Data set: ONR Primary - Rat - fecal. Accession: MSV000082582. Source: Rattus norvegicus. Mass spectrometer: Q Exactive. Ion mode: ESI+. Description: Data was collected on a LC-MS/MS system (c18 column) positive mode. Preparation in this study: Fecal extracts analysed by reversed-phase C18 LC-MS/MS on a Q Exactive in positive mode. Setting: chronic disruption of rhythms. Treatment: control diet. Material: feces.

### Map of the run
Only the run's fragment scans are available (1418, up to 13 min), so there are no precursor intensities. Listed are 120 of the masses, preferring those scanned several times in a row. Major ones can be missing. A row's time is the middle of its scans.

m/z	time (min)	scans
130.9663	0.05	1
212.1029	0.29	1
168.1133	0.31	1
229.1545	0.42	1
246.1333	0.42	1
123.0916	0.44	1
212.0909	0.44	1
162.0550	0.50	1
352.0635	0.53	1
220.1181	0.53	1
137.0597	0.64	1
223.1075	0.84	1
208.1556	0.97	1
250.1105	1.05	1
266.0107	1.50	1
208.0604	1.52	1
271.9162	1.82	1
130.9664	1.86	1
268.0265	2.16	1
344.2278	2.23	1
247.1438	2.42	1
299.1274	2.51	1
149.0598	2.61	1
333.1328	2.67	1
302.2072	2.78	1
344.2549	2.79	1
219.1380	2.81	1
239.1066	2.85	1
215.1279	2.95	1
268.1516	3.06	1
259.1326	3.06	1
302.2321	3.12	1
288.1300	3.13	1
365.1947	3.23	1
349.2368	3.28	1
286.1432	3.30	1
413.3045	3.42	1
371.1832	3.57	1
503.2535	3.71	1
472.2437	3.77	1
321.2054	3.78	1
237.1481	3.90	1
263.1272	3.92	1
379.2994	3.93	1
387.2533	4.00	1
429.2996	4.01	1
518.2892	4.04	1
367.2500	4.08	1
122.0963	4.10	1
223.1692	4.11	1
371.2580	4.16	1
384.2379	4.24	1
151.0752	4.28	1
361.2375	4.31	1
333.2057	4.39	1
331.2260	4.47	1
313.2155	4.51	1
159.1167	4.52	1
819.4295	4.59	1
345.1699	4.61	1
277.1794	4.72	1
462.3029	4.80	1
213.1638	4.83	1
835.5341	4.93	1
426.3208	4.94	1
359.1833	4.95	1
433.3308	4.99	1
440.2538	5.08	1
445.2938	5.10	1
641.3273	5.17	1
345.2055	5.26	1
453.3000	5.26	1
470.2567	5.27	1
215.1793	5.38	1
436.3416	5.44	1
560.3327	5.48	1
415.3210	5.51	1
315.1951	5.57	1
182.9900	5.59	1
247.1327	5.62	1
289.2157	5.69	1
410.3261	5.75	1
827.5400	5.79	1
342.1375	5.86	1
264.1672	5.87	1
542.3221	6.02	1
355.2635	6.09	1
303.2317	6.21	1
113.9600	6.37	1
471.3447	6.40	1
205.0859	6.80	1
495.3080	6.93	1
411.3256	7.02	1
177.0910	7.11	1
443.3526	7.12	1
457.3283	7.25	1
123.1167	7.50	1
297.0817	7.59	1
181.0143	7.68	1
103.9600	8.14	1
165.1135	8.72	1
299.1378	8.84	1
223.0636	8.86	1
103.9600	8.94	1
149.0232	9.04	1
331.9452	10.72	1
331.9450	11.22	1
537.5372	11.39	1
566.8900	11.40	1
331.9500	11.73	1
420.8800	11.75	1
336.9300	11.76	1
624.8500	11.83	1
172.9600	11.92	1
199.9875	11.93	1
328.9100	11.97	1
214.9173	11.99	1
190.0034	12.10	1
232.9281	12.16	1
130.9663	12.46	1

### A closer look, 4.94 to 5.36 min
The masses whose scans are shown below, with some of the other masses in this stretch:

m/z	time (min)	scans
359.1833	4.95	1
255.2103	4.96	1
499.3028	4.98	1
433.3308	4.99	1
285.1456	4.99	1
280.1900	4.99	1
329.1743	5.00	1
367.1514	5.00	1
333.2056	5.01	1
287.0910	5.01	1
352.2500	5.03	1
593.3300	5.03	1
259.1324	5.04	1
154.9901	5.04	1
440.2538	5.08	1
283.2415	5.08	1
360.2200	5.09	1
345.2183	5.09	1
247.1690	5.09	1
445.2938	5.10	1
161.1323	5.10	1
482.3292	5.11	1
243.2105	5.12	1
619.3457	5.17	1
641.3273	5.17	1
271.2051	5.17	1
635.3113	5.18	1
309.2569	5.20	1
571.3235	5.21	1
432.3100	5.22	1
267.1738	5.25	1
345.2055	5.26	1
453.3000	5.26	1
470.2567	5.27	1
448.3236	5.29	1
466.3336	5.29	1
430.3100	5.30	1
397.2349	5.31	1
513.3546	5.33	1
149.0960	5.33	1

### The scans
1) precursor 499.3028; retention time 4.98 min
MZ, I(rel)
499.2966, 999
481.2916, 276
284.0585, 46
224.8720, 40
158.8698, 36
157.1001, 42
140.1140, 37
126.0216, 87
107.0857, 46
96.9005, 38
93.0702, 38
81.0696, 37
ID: By mass alone: 107.0857 C8H11+, 93.0702 C7H9+, 81.0696 C6H9+.

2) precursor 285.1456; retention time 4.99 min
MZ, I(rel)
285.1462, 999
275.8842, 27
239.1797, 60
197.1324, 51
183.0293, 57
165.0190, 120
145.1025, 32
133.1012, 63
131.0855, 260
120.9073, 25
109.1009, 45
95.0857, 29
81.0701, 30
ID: Best ion formula, uncertain: C16H22NaO3+. This ion alone may not settle the call. Estimated probability 0.61.
Annotated peaks: 81.0701 = C6H9+; 95.0857 = C7H11+ (C9H11NaO3 lost); 109.1009 = C8H13+ (C8H9NaO3 lost); 131.0855 = C10H11+ (C6H11NaO3 lost); 133.1012 = C10H13+ (C6H9NaO3 lost); 197.1324 = C15H17+; 285.1462 = C16H22NaO3+ (precursor)

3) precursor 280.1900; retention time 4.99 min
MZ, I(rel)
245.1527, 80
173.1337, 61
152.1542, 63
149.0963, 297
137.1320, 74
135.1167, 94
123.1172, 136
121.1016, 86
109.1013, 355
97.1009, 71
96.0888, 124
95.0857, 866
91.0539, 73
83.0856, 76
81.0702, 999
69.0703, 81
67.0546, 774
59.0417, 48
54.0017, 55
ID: Ion C16H26NO3+, likely [M+NH4]+ of C16H22O3; structure open. Estimated probability 0.72.
Annotated peaks: 67.0546 = C5H7+; 69.0703 = C5H9+; 81.0702 = C6H9+ (C10H17NO3 lost); 83.0856 = C6H11+ (C10H15NO3 lost); 91.0539 = C7H7+ (C9H19NO3 lost); 95.0857 = C7H11+ (C9H15NO3 lost); 97.1009 = C7H13+ (C9H13NO3 lost); 109.1013 = C8H13+ (C8H13NO3 lost); 121.1016 = C9H13+ (C7H13NO3 lost); 123.1172 = C9H15+ (C7H11NO3 lost); 135.1167 = C10H15+ (C6H11NO3 lost); 137.1320 = C10H17+ (C6H9NO3 lost); 149.0963 = C10H13O+ (C6H13NO2 lost)

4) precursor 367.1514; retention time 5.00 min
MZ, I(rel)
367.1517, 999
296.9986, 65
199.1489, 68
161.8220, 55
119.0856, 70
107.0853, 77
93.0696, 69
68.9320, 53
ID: Best ion formula, uncertain: C20H24NaO5+. Estimated probability 0.68.
Annotated peaks: 93.0696 = C7H9+; 107.0853 = C8H11+; 119.0856 = C9H11+; 199.1489 = C15H19+ (C5H5NaO5 lost); 367.1517 = C20H24NaO5+ (precursor)
Chance of each structure for C20H24O5 [M+Na]+: 27% CC(=O)OCC12CC=C(C)C(C1)C(c1ccccc1OC(C)=O)OC2; 12% CC(=O)OCC12CC=C(C)C(C1)C(c1ccc(OC(C)=O)cc1)OC2; 61% none of these

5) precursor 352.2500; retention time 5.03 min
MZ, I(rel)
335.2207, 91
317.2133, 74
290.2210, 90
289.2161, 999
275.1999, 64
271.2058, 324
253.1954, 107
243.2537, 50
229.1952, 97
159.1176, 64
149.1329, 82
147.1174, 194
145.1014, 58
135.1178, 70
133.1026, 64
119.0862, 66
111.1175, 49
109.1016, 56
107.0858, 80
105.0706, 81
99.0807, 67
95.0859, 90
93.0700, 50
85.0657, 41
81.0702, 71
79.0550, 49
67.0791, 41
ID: By mass alone: 149.1329 C11H17+, 147.1174 C11H15+, 145.1014 C11H13+, 119.0862 C9H11+, 109.1016 C8H13+, 107.0858 C8H11+, 105.0706 C8H9+, 99.0807 C6H11O+, 95.0859 C7H11+, 81.0702 C6H9+.

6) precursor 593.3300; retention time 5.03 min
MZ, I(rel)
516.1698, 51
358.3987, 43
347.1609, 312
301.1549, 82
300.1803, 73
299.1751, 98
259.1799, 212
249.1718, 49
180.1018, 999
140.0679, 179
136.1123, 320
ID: Tentatively Urobilinogen, CCC1=C(C)C(Cc2[nH]c(Cc3[nH]c(CC4NC(=O)C(C)=C4CC)c(C)c3CCC(=O)O)c(CCC(=O)O)c2C)NC1=O (C33H44N4O6, [M+H]+). Estimated probability 0.59. Likely class: Tetrapyrroles and derivatives.
Annotated peaks: 136.1123 = C9H14N+; 180.1018 = C10H14NO2+; 249.1718 = C13H21N4O+; 259.1799 = C16H23N2O+; 299.1751 = C18H23N2O2+; 300.1803 = C15H26NO5+; 301.1549 = C17H21N2O3+; 347.1609 = C18H23N2O5+
Chance of each structure for C33H44N4O6 [M+H]+: 59% Urobilinogen, CCC1=C(C)C(Cc2[nH]c(Cc3[nH]c(CC4NC(=O)C(C)=C4CC)c(C)c3CCC(=O)O)c(CCC(=O)O)c2C)NC1=O; 8% CCC1=C(C)C(Cc2[nH]c(Cc3[nH]c(CC4NC(=O)C(CC)=C4C)c(C)c3CCC(=O)O)c(CCC(=O)O)c2C)NC1=O; 33% none of these

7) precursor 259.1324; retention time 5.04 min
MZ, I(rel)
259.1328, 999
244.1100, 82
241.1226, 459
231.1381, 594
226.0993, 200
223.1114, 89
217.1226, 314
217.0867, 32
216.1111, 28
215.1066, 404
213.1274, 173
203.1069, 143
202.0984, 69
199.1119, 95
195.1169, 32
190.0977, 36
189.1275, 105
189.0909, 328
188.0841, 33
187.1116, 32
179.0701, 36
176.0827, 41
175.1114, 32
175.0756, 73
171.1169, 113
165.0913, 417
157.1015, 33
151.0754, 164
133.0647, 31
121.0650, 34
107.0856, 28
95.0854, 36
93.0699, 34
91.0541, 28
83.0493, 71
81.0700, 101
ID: Ion formula C16H19O3+; adduct and structure open. Estimated probability 1.00.
Annotated peaks: 81.0700 = C6H9+ (C10H10O3 lost); 83.0493 = C5H7O+ (C11H12O2 lost); 91.0541 = C7H7+ (C9H12O3 lost); 93.0699 = C7H9+ (C9H10O3 lost); 95.0854 = C7H11+ (C9H8O3 lost); 107.0856 = C8H11+ (C8H8O3 lost); 121.0650 = C8H9O+ (C8H10O2 lost); 133.0647 = C9H9O+ (C7H10O2 lost); 151.0754 = C9H11O2+ (C7H8O lost); 157.1015 = C12H13+ (C4H6O3 lost); 165.0913 = C10H13O2+ (C6H6O lost); 171.1169 = C13H15+ (C3H4O3 lost); 175.0756 = C11H11O2+ (C5H8O lost); 175.1114 = C12H15O+ (C4H4O2 lost); 179.0701 = C10H11O3+ (C6H8 lost); 187.1116 = C13H15O+ (C3H4O2 lost); 189.0909 = C12H13O2+ (C4H6O lost); 189.1275 = C13H17O+ (C3H2O2 lost); 195.1169 = C15H15+ (CH2O2 + H2O lost); 199.1119 = C14H15O+ (C2H4O2 lost); 202.0984 = C13H14O2+•; 203.1069 = C13H15O2+ (C3H4O lost); 213.1274 = C15H17O+ (CH2O2 lost); 215.1066 = C14H15O2+ (C2H4O lost); 217.0867 = C13H13O3+ (C3H6 lost); 217.1226 = C14H17O2+ (C2H2O lost); 223.1114 = C16H15O+ (2 H2O lost); 226.0993 = C15H14O2+•; 231.1381 = C15H19O2+ (CO lost); 241.1226 = C16H17O2+ (H2O lost); 244.1100 = C15H16O3+•; 259.1328 = C16H19O3+ (precursor)

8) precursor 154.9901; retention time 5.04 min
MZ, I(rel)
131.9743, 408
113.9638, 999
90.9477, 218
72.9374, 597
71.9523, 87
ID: Likely inorganic or metal-containing ion. Estimated probability 0.80.

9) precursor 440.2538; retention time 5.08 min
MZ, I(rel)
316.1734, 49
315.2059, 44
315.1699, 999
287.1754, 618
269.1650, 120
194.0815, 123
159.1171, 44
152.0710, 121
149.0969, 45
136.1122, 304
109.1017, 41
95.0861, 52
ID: Best ion formula, uncertain: C25H34N3O4+. This ion alone may not settle the call. Estimated probability 0.57.
Annotated peaks: 95.0861 = C7H11+; 109.1017 = C8H13+; 136.1122 = C9H14N+; 149.0969 = C10H13O+; 152.0710 = C8H10NO2+; 159.1171 = C12H15+; 194.0815 = C10H12NO3+; 269.1650 = C17H21N2O+ (C8H13NO3 lost); 287.1754 = C17H23N2O2+ (C8H11NO2 lost); 315.1699 = C18H23N2O3+ (C7H11NO lost); 315.2059 = C19H27N2O2+ (C6H7NO2 lost)

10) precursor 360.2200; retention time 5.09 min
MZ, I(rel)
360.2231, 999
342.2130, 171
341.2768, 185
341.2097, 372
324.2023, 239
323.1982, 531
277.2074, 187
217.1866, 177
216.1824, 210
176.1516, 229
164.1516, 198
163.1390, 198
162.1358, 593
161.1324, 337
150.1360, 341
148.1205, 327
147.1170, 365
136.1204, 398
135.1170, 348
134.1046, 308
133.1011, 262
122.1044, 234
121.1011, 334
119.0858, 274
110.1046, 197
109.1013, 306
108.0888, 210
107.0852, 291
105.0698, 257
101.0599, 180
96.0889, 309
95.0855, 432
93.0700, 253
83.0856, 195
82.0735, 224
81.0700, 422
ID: By mass alone: 161.1324 C12H17+, 147.1170 C11H15+, 135.1170 C10H15+, 133.1011 C10H13+, 121.1011 C9H13+, 119.0858 C9H11+, 109.1013 C8H13+, 107.0852 C8H11+, 105.0698 C8H9+, 101.0599 C5H9O2+, 95.0855 C7H11+, 93.0700 C7H9+, 83.0856 C6H11+, 81.0700 C6H9+.

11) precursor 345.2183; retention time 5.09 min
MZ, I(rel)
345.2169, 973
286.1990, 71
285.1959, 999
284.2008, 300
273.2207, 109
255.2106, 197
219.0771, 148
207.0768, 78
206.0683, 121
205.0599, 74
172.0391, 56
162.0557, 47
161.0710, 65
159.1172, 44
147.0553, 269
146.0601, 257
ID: Ion C20H29N2O3+, likely [M+H]+ of C20H28N2O3; structure open. Estimated probability 0.84.
Annotated peaks: 146.0601 = C9H8NO+ (C11H21NO2 lost); 147.0553 = C8H7N2O+ (C12H22O2 lost); 159.1172 = C12H15+ (C8H14N2O3 lost); 161.0710 = C9H9N2O+ (C11H20O2 lost); 162.0557 = C9H8NO2+ (C11H21NO lost); 172.0391 = C10H6NO2+ (C10H23NO lost); 205.0599 = C10H9N2O3+ (C10H20 lost); 206.0683 = C10H10N2O3+•; 207.0768 = C10H11N2O3+ (C10H18 lost); 219.0771 = C11H11N2O3+ (C9H18 lost); 255.2106 = C19H27+ (CH2N2O3 lost); 273.2207 = C19H29O+ (CN2O2 lost); 284.2008 = C19H26NO+ (CH3NO2 lost); 285.1959 = C18H25N2O+ (C2H4O2 lost); 345.2169 = C20H29N2O3+ (precursor)

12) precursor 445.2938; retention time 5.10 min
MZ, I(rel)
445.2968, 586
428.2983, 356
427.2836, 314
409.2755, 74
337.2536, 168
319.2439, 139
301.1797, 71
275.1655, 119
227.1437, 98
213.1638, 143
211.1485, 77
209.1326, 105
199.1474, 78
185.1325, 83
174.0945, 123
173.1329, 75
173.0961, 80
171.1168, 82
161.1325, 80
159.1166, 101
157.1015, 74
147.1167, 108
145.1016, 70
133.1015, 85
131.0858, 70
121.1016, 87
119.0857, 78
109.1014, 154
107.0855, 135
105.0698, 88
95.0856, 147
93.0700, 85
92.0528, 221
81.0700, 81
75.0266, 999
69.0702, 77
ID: Best ion formula, uncertain: C27H41O5+.

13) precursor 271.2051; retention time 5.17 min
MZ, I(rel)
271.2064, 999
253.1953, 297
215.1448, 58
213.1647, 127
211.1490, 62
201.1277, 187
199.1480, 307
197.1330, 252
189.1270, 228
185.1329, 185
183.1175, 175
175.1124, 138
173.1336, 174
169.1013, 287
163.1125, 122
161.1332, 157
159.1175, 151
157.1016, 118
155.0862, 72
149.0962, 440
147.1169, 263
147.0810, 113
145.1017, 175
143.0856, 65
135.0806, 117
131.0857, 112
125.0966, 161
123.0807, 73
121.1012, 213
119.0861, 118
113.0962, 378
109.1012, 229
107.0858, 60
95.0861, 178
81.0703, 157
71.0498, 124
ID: Ion formula C19H27O+; adduct and structure open. Estimated probability 1.00.
Annotated peaks: 71.0498 = C4H7O+; 81.0703 = C6H9+ (C13H18O lost); 95.0861 = C7H11+ (C12H16O lost); 107.0858 = C8H11+ (C11H16O lost); 109.1012 = C8H13+ (C11H14O lost); 113.0962 = C7H13O+ (C12H14 lost); 119.0861 = C9H11+ (C10H16O lost); 121.1012 = C9H13+ (C10H14O lost); 123.0807 = C8H11O+ (C11H16 lost); 125.0966 = C8H13O+ (C11H14 lost); 131.0857 = C10H11+ (C9H16O lost); 135.0806 = C9H11O+ (C10H16 lost); 143.0856 = C11H11+ (C8H16O lost); 145.1017 = C11H13+ (C8H14O lost); 147.0810 = C10H11O+ (C9H16 lost); 147.1169 = C11H15+ (C8H12O lost); 149.0962 = C10H13O+ (C9H14 lost); 155.0862 = C12H11+ (C7H16O lost); 157.1016 = C12H13+ (C7H14O lost); 159.1175 = C12H15+ (C7H12O lost); 161.1332 = C12H17+ (C7H10O lost); 163.1125 = C11H15O+ (C8H12 lost); 169.1013 = C13H13+ (C6H14O lost); 173.1336 = C13H17+ (C6H10O lost); 175.1124 = C12H15O+ (C7H12 lost); 183.1175 = C14H15+ (C5H12O lost); 185.1329 = C14H17+ (C5H10O lost); 189.1270 = C13H17O+ (C6H10 lost); 197.1330 = C15H17+ (C4H10O lost); 199.1480 = C15H19+ (C4H8O lost); 201.1277 = C14H17O+ (C5H10 lost); 211.1490 = C16H19+ (C3H8O lost); 213.1647 = C16H21+ (C3H6O lost); 253.1953 = C19H25+ (H2O lost); 271.2064 = C19H27O+ (precursor)

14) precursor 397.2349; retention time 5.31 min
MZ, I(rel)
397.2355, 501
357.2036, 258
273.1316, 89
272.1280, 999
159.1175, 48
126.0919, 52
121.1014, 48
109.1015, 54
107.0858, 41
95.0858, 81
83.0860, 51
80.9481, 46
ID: Best ion formula, uncertain: C23H34NaO4+. May be an in-source fragment.

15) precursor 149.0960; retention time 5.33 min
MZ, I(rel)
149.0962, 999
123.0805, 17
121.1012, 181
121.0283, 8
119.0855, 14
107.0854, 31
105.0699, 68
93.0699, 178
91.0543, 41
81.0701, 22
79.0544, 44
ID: Ion formula C10H13O+; adduct and structure open. Estimated probability 1.00.
Annotated peaks: 79.0544 = C6H7+ (C4H6O lost); 81.0701 = C6H9+ (C4H4O lost); 91.0543 = C7H7+ (C3H6O lost); 93.0699 = C7H9+ (C3H4O lost); 105.0699 = C8H9+ (C2H4O lost); 107.0854 = C8H11+ (C2H2O lost); 119.0855 = C9H11+ (CH2O lost); 121.1012 = C9H13+ (CO lost); 123.0805 = C8H11O+ (C2H2 lost); 149.0962 = C10H13O+ (precursor)

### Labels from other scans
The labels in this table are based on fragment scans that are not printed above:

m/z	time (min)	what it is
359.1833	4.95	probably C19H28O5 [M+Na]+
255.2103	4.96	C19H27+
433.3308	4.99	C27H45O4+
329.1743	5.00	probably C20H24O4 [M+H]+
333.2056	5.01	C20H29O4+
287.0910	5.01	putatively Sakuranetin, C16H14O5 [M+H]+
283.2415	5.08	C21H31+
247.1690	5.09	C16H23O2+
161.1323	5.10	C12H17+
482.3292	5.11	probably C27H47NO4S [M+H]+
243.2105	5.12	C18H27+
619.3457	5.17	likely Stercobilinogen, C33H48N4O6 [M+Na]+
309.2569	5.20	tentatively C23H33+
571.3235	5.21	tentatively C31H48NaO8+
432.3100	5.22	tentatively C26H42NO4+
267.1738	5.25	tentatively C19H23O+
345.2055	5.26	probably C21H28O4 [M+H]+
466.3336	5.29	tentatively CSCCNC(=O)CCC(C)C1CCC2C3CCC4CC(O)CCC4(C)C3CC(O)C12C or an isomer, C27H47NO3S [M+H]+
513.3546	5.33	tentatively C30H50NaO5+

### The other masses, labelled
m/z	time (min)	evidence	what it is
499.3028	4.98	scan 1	not assigned
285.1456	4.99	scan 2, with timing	probably [M+Na]+ of the molecule that gives 280.1900 (C16H22O3)
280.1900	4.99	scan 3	probably C16H22O3 [M+NH4]+
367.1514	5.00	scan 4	tentatively C20H24NaO5+
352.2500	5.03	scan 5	not assigned
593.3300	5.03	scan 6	tentatively Urobilinogen, C33H44N4O6 [M+H]+
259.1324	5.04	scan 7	C16H19O3+
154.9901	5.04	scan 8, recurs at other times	probably an inorganic or metal-containing ion (perhaps background, or a peak's tail)
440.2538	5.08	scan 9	tentatively C25H34N3O4+
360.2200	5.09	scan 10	not assigned
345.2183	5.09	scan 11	probably C20H28N2O3 [M+H]+
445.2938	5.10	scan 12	tentatively C27H41O5+
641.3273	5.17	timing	probably [M+2Na-H]+ of the molecule that gives 619.3457 (likely Stercobilinogen)
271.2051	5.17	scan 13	C19H27O+
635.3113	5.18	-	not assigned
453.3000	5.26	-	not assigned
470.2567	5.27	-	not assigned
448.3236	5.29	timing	probably [M+H-H2O]+ of the molecule that gives 466.3336 (C27H47NO3S)
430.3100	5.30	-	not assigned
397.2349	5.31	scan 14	tentatively C23H34NaO4+
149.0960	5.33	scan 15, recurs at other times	C10H13O+ (perhaps background, or a peak's tail)

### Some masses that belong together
- At 4.99 min, 2 masses probably come from one molecule, C16H22O3: 280.1900 [M+NH4]+ and 285.1456 [M+Na]+.
- At 5.17 min, 2 masses probably come from one molecule, likely Stercobilinogen (C33H48N4O6): 619.3457 [M+Na]+ and 641.3273 [M+2Na-H]+.
- At 5.29 min, 2 masses probably come from one molecule, tentatively CSCCNC(=O)CCC(C)C1CCC2C3CCC4CC(O)CCC4(C)C3CC(O)C12C or an isomer (C27H47NO3S): 466.3336 [M+H]+ and 448.3236 [M+H-H2O]+.